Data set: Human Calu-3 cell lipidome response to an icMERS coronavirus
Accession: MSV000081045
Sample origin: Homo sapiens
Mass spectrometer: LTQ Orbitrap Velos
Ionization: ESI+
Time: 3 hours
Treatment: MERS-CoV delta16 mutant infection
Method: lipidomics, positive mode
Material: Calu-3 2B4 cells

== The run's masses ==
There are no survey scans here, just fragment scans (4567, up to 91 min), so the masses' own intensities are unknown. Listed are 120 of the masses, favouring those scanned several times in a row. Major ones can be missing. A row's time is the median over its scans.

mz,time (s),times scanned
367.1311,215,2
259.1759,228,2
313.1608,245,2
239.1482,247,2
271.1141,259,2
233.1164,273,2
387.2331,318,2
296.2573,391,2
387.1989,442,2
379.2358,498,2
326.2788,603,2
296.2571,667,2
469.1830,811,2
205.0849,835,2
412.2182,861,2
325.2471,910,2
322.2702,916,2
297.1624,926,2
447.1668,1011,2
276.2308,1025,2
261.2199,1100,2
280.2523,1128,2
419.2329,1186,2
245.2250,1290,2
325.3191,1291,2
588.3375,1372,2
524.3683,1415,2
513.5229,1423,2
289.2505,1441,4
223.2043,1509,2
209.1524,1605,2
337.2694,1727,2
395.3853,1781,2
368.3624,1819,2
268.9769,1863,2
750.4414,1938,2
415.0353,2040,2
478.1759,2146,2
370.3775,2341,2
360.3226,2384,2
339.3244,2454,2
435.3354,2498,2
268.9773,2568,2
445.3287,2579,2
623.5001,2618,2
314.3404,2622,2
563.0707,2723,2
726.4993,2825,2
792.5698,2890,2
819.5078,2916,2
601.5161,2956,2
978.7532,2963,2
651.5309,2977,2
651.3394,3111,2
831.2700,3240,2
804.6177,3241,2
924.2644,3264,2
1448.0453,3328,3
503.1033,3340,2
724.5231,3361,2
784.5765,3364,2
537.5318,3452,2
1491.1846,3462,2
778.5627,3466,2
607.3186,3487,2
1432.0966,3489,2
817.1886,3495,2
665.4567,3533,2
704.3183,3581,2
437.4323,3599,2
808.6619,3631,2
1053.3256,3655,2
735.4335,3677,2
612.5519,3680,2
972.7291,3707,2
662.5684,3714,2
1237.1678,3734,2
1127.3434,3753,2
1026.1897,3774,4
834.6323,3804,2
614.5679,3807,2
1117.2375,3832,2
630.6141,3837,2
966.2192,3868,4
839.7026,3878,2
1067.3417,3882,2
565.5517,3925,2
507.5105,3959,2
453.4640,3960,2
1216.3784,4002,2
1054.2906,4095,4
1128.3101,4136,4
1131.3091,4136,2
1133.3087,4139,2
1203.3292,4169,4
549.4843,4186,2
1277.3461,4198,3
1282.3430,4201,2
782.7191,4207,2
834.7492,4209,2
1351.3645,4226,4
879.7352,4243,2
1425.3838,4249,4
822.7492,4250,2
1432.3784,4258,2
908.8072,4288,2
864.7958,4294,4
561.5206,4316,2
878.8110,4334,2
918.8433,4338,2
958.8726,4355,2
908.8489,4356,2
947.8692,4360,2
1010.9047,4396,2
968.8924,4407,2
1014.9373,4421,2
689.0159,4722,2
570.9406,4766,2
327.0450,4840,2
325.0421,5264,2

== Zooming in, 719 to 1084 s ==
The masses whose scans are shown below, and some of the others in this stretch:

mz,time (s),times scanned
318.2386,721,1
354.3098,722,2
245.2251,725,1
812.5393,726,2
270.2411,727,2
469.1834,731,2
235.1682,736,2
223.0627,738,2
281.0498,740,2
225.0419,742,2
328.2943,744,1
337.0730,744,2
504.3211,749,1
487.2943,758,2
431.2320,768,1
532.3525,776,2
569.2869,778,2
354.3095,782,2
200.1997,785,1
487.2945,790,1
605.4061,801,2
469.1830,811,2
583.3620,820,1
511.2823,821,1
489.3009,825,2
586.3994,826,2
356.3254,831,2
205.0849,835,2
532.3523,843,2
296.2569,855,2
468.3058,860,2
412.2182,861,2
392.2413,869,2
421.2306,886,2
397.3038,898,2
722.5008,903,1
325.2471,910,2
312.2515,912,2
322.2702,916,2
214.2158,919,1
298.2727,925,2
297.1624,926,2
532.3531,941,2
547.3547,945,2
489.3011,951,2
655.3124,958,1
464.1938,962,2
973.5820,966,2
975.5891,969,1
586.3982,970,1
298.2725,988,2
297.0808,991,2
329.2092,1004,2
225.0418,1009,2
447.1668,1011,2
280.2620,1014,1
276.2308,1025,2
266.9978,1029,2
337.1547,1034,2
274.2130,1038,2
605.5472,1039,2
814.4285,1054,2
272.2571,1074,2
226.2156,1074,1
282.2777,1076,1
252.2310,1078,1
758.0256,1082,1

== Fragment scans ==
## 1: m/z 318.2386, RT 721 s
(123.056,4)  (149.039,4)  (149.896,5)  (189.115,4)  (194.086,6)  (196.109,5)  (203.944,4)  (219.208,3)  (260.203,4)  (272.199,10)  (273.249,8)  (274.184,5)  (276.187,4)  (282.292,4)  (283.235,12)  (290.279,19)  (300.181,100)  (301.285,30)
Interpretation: The ion is C18H33NNaO2+. Another ion of the same compound would help confirm this.

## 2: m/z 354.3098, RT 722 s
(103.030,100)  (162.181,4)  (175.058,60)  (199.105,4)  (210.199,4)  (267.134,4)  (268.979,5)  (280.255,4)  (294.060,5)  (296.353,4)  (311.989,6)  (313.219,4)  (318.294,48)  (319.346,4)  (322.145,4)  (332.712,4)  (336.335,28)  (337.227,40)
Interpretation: Likely siloxane background ion. This scan alone may not settle the call.

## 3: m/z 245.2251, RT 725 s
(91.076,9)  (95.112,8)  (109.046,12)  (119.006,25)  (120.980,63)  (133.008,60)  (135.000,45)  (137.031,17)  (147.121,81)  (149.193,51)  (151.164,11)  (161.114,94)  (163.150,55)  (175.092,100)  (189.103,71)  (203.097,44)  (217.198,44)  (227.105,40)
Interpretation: The ion is C18H29+. This scan alone may not settle the call. Much of the strong signal is not assigned to this ion.

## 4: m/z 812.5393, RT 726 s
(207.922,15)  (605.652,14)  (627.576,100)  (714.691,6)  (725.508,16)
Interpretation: Best ion formula, uncertain: C44H79NO10P+. This scan alone may not settle the call.

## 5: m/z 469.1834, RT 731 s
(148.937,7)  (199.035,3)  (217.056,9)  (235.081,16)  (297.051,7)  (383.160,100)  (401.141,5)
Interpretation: Best ion formula, uncertain: C26H29O8+. Another ion of the same compound would help confirm this. Much of the strong signal is not assigned to this ion.

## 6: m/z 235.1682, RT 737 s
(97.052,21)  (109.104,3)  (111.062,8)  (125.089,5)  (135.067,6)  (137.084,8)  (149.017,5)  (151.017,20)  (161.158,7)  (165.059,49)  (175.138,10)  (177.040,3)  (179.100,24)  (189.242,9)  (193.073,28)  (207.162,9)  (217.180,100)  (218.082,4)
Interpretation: The ion is C15H23O2+. This scan alone may not settle the call. Much of the strong signal is not assigned to this ion.

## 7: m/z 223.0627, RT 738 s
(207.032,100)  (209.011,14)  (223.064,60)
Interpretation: Likely siloxane background ion.

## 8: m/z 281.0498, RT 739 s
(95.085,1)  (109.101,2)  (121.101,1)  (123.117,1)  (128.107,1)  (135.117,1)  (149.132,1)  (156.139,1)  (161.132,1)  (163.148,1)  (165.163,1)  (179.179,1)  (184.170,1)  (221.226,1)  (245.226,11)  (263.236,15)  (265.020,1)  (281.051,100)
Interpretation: No confident formula. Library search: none.

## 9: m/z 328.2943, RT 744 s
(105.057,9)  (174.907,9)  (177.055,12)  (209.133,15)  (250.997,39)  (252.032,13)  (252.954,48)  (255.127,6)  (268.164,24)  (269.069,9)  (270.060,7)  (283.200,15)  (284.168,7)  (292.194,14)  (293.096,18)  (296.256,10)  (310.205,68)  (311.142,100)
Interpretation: Best ion formula, uncertain: C18H38N3O2+. This scan alone may not settle the call. Much of the strong signal is not assigned to this ion.

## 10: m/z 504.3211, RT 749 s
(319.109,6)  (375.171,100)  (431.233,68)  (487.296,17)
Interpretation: Best ion formula, uncertain: C29H47NO4P+.
Peak assignments:
- 319.109 C17H20O4P+
- 375.171 C21H28O4P+
- 431.233 C25H36O4P+ (loss of C4H11N)
- 487.296 C29H44O4P+ (loss of NH3)
Ranked candidates for C29H43O4P [M+NH4]+:
- 47% CC(C)(C)c1cc2c(c(C(C)(C)C)c1)OP(=O)(O)Oc1c(cc(C(C)(C)C)cc1C(C)(C)C)C2
- 53% other

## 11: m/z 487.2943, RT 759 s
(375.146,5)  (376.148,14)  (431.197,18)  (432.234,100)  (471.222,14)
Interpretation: The ion is C29H44O4P+. This scan alone may not settle the call. Much of the strong signal is not assigned to this ion.

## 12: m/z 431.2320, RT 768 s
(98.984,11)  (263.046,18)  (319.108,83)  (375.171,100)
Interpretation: Mass differences fit C4H8 to 375.171. Candidate ion formulas, none certain: C25H36O4P+ 0.55. The first would be C25H35O4P as [M+H]+. If C25H36O4P+: fragments: 375.171 C21H28O4P+, 319.108 C17H20O4P+, 263.046 C13H12O4P+, 98.984 H4O4P+. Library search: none.

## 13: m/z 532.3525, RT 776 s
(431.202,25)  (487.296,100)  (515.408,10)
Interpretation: Mass differences fit C2H7N to 487.296. Candidate ion formulas, none certain: C31H51NO4P+ 0.09. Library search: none.

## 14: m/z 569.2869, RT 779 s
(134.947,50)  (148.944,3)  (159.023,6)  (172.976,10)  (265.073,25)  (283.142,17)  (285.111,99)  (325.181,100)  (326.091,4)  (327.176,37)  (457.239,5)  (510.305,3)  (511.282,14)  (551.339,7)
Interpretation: Best ion formula, uncertain: C36H41O6+. This scan alone may not settle the call.

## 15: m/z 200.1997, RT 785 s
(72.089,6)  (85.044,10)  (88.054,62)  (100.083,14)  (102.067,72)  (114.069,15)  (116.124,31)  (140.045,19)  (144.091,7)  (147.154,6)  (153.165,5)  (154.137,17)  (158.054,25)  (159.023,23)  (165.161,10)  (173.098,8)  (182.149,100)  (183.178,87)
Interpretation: Best ion formula, uncertain: C12H26NO+. Much of the strong signal is not assigned to this ion.

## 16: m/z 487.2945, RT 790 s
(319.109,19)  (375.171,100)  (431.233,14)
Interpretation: Tentatively CC(C)(C)c1cc2c(c(C(C)(C)C)c1)OP(=O)(O)Oc1c(cc(C(C)(C)C)cc1C(C)(C)C)C2 (C29H43O4P, [M+H]+).
Peak assignments:
- 319.109 C17H20O4P+
- 375.171 C21H28O4P+
- 431.233 C25H36O4P+ (loss of C4H8)
Ranked candidates for C29H43O4P [M+H]+:
- 54% CC(C)(C)c1cc2c(c(C(C)(C)C)c1)OP(=O)(O)Oc1c(cc(C(C)(C)C)cc1C(C)(C)C)C2
- 4% CC(C)(C)c1ccc2c(C(C)(C)C)c1Cc1c(C(C)(C)C)ccc(c1C(C)(C)C)OP(=O)(O)O2
- 4% COP1(=O)Oc2c(cc(C(C)(C)C)cc2C(C)(C)C)-c2cc(C(C)(C)C)cc(C(C)(C)C)c2O1
- 4% CC(C)(C)c1cc2c(c(C(C)(C)C)c1)Cc1c(cc(C(C)(C)C)cc1C(C)(C)C)OP(=O)(O)O2
- 34% other

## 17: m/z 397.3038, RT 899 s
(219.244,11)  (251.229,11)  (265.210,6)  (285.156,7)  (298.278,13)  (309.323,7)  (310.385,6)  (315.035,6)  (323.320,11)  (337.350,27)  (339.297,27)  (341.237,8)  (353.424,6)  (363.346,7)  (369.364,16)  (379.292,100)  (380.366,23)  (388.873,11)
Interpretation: Best ion formula, uncertain: C22H41N2O4+.

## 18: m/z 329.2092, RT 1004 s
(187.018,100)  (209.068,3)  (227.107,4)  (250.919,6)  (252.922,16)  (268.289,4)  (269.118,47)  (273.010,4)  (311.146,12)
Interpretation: The ion is C21H29O3+. This scan alone may not settle the call. Much of the strong signal is not assigned to this ion.

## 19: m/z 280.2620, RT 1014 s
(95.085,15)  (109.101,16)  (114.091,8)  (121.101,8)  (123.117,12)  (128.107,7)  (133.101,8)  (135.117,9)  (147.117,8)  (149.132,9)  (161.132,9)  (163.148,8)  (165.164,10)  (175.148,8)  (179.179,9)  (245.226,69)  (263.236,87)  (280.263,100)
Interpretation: The ion is C18H34NO+.
Peak assignments:
- 95.085 C7H11+
- 109.101 C8H13+
- 114.091 C6H12NO+
- 121.101 C9H13+
- 123.117 C9H15+
- 128.107 C7H14NO+
- 133.101 C10H13+
- 135.117 C10H15+
- 147.117 C11H15+
- 149.132 C11H17+
- 163.148 C12H19+
- 165.164 C12H21+
- 179.179 C13H23+
- 245.226 C18H29+ (loss of H2O + NH3)
- 263.236 C18H31O+ (loss of NH3)
- 280.263 C18H34NO+ (precursor)

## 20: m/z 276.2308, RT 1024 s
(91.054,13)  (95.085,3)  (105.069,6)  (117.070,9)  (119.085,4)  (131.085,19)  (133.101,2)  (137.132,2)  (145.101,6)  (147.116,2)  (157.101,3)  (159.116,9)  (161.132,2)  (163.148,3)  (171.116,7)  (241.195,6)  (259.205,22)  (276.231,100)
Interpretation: The ion is C18H30NO+.
Peak assignments:
- 91.054 C7H7+
- 95.085 C7H11+
- 105.069 C8H9+
- 117.070 C9H9+
- 119.085 C9H11+
- 131.085 C10H11+
- 133.101 C10H13+
- 137.132 C10H17+
- 145.101 C11H13+
- 147.116 C11H15+
- 159.116 C12H15+
- 161.132 C12H17+
- 163.148 C12H19+
- 241.195 C18H25+ (loss of H2O + NH3)
- 259.205 C18H27O+ (loss of NH3)
- 276.231 C18H30NO+ (precursor)

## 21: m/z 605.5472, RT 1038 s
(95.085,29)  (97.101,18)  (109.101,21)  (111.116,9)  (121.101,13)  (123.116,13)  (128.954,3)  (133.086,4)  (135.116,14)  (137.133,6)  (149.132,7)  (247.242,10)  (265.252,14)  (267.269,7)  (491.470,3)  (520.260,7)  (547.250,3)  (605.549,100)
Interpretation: Likely formula C39H74O5 ([M+H-H2O]+, ion C39H73O4+). Likely class: Glycerolipids.
Peak assignments:
- 95.085 C7H11+
- 97.101 C7H13+
- 109.101 C8H13+
- 111.116 C8H15+
- 121.101 C9H13+
- 123.116 C9H15+
- 135.116 C10H15+
- 137.133 C10H17+
- 149.132 C11H17+
- 247.242 C18H31+
- 265.252 C18H33O+
- 267.269 C18H35O+
- 605.549 C39H73O4+ (precursor)

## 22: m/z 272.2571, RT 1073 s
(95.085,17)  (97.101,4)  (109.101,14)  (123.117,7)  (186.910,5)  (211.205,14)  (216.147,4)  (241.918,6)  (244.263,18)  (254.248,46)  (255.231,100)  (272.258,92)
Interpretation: Likely formula C16H33NO2 ([M+H]+, ion C16H34NO2+). Likely class: Organonitrogen compounds.
Peak assignments:
- 95.085 C7H11+
- 97.101 C7H13+
- 109.101 C8H13+
- 123.117 C9H15+
- 211.205 C14H27O+ (loss of C2H7NO)
- 244.263 C15H34NO+ (loss of CO)
- 254.248 C16H32NO+ (loss of H2O)
- 255.231 C16H31O2+ (loss of NH3)
- 272.258 C16H34NO2+ (precursor)
Ranked candidates for C16H33NO2 [M+H]+:
- 17% Myristoyl Ethanolamide, CCCCCCCCCCCCCC(=O)NCCO
- 83% other

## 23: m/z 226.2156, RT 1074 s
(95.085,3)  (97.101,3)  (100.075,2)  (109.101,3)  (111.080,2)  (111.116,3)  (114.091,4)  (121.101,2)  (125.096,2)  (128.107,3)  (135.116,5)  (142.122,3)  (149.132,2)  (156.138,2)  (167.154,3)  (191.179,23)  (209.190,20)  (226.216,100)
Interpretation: The ion is C14H28NO+. Likely class: Fatty Acyls.
Peak assignments:
- 95.085 C7H11+
- 97.101 C7H13+
- 100.075 C5H10NO+
- 109.101 C8H13+
- 111.080 C7H11O+
- 111.116 C8H15+
- 114.091 C6H12NO+
- 121.101 C9H13+
- 125.096 C8H13O+
- 128.107 C7H14NO+ (loss of C7H14)
- 142.122 C8H16NO+ (loss of C6H12)
- 149.132 C11H17+
- 156.138 C9H18NO+ (loss of C5H10)
- 191.179 C14H23+ (loss of H2O + NH3)
- 209.190 C14H25O+ (loss of NH3)
- 226.216 C14H28NO+ (precursor)

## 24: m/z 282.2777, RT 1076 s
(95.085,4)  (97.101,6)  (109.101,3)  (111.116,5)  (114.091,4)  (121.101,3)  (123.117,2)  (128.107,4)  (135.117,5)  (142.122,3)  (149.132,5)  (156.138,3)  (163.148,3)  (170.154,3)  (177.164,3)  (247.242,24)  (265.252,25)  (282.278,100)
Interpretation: Tentatively the lipid FA 18:1 amide (C18H35NO, [M+H]+).
Peak assignments:
- 95.085 C7H11+
- 97.101 C7H13+
- 109.101 C8H13+
- 111.116 C8H15+
- 114.091 C6H12NO+
- 121.101 C9H13+
- 123.117 C9H15+
- 128.107 C7H14NO+
- 135.117 C10H15+
- 142.122 C8H16NO+
- 149.132 C11H17+
- 156.138 C9H18NO+
- 170.154 C10H20NO+
- 247.242 C18H31+ (loss of H2O + NH3)
- 265.252 C18H33O+ (loss of NH3)
- 282.278 C18H36NO+ (precursor)

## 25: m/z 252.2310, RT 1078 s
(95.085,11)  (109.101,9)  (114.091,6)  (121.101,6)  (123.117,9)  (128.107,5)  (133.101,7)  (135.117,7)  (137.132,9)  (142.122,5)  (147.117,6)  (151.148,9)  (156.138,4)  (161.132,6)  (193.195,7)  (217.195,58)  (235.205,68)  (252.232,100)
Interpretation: The ion is C16H30NO+. Likely class: Fatty Acyls.
Peak assignments:
- 95.085 C7H11+
- 109.101 C8H13+
- 114.091 C6H12NO+
- 121.101 C9H13+
- 123.117 C9H15+
- 128.107 C7H14NO+
- 133.101 C10H13+
- 135.117 C10H15+
- 137.132 C10H17+
- 142.122 C8H16NO+
- 151.148 C11H19+
- 156.138 C9H18NO+ (loss of C7H12)
- 193.195 C14H25+ (loss of C2H5NO)
- 217.195 C16H25+ (loss of H2O + NH3)
- 235.205 C16H27O+ (loss of NH3)
- 252.232 C16H30NO+ (precursor)

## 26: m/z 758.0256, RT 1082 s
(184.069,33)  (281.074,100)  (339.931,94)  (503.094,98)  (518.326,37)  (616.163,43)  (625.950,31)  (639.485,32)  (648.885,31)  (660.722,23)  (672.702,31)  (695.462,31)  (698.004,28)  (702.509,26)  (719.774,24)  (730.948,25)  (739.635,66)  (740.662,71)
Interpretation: Likely siloxane background ion. This scan alone may not settle the call.

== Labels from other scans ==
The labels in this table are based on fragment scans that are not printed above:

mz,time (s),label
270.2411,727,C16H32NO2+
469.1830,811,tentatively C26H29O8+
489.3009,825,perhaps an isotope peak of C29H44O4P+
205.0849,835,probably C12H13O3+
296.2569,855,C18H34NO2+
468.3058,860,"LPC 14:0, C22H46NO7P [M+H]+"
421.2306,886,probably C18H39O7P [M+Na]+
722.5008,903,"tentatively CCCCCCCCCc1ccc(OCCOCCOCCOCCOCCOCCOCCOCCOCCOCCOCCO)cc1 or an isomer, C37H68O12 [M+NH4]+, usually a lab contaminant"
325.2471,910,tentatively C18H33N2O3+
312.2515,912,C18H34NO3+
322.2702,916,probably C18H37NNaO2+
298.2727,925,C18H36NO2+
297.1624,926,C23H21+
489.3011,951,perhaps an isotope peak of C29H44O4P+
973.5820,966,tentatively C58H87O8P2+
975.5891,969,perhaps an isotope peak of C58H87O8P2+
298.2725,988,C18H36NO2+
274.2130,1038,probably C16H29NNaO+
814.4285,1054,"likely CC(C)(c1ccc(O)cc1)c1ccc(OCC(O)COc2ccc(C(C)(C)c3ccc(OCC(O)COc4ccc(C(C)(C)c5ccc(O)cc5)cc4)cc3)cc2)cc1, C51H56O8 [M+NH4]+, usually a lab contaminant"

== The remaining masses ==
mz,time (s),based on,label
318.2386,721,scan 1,probably C18H33NNaO2+
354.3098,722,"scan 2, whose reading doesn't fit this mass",not assigned
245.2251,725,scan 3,probably C18H29+ (the spectrum may be mixed)
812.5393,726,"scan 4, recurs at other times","tentatively C44H79NO10P+ (perhaps background, or a peak's tail)"
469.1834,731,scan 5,tentatively C26H29O8+ (the spectrum may be mixed)
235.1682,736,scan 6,probably C15H23O2+ (the spectrum may be mixed)
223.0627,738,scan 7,probably a siloxane background ion
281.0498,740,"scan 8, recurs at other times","not assigned (perhaps background, or a peak's tail)"
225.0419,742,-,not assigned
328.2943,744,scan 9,tentatively C18H38N3O2+ (the spectrum may be mixed)
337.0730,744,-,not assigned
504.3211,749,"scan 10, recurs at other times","tentatively C29H47NO4P+ (perhaps background, or a peak's tail)"
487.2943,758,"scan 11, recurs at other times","probably C29H44O4P+ (the spectrum may be mixed) (perhaps background, or a peak's tail)"
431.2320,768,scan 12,not assigned
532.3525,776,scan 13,not assigned
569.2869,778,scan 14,tentatively C36H41O6+
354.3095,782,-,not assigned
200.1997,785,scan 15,tentatively C12H26NO+ (the spectrum may be mixed)
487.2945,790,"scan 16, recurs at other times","tentatively CC(C)(C)c1cc2c(c(C(C)(C)C)c1)OP(=O)(O)Oc1c(cc(C(C)(C)C)cc1C(C)(C)C)C2, C29H43O4P [M+H]+, usually a lab contaminant (perhaps background, or a peak's tail)"
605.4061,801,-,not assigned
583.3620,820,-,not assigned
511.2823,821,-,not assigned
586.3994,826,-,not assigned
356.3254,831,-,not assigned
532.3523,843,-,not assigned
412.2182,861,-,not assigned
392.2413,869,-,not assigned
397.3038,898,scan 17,tentatively C22H41N2O4+
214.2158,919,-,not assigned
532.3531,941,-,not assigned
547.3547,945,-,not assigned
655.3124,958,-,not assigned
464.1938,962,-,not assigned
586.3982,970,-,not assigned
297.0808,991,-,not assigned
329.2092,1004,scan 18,probably C21H29O3+ (the spectrum may be mixed)
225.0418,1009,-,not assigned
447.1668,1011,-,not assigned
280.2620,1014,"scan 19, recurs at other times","C18H34NO+ (perhaps background, or a peak's tail)"
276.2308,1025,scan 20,C18H30NO+
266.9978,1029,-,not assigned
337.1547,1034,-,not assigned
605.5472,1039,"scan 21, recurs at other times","probably C39H74O5 [M+H-H2O]+ (perhaps background, or a peak's tail)"
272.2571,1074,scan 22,probably C16H33NO2 [M+H]+
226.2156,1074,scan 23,C14H28NO+
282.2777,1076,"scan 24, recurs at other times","tentatively FA 18:1 amide, C18H35NO [M+H]+, usually a lab contaminant (perhaps background, or a peak's tail)"
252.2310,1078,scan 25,C16H30NO+
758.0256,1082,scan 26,probably a siloxane background ion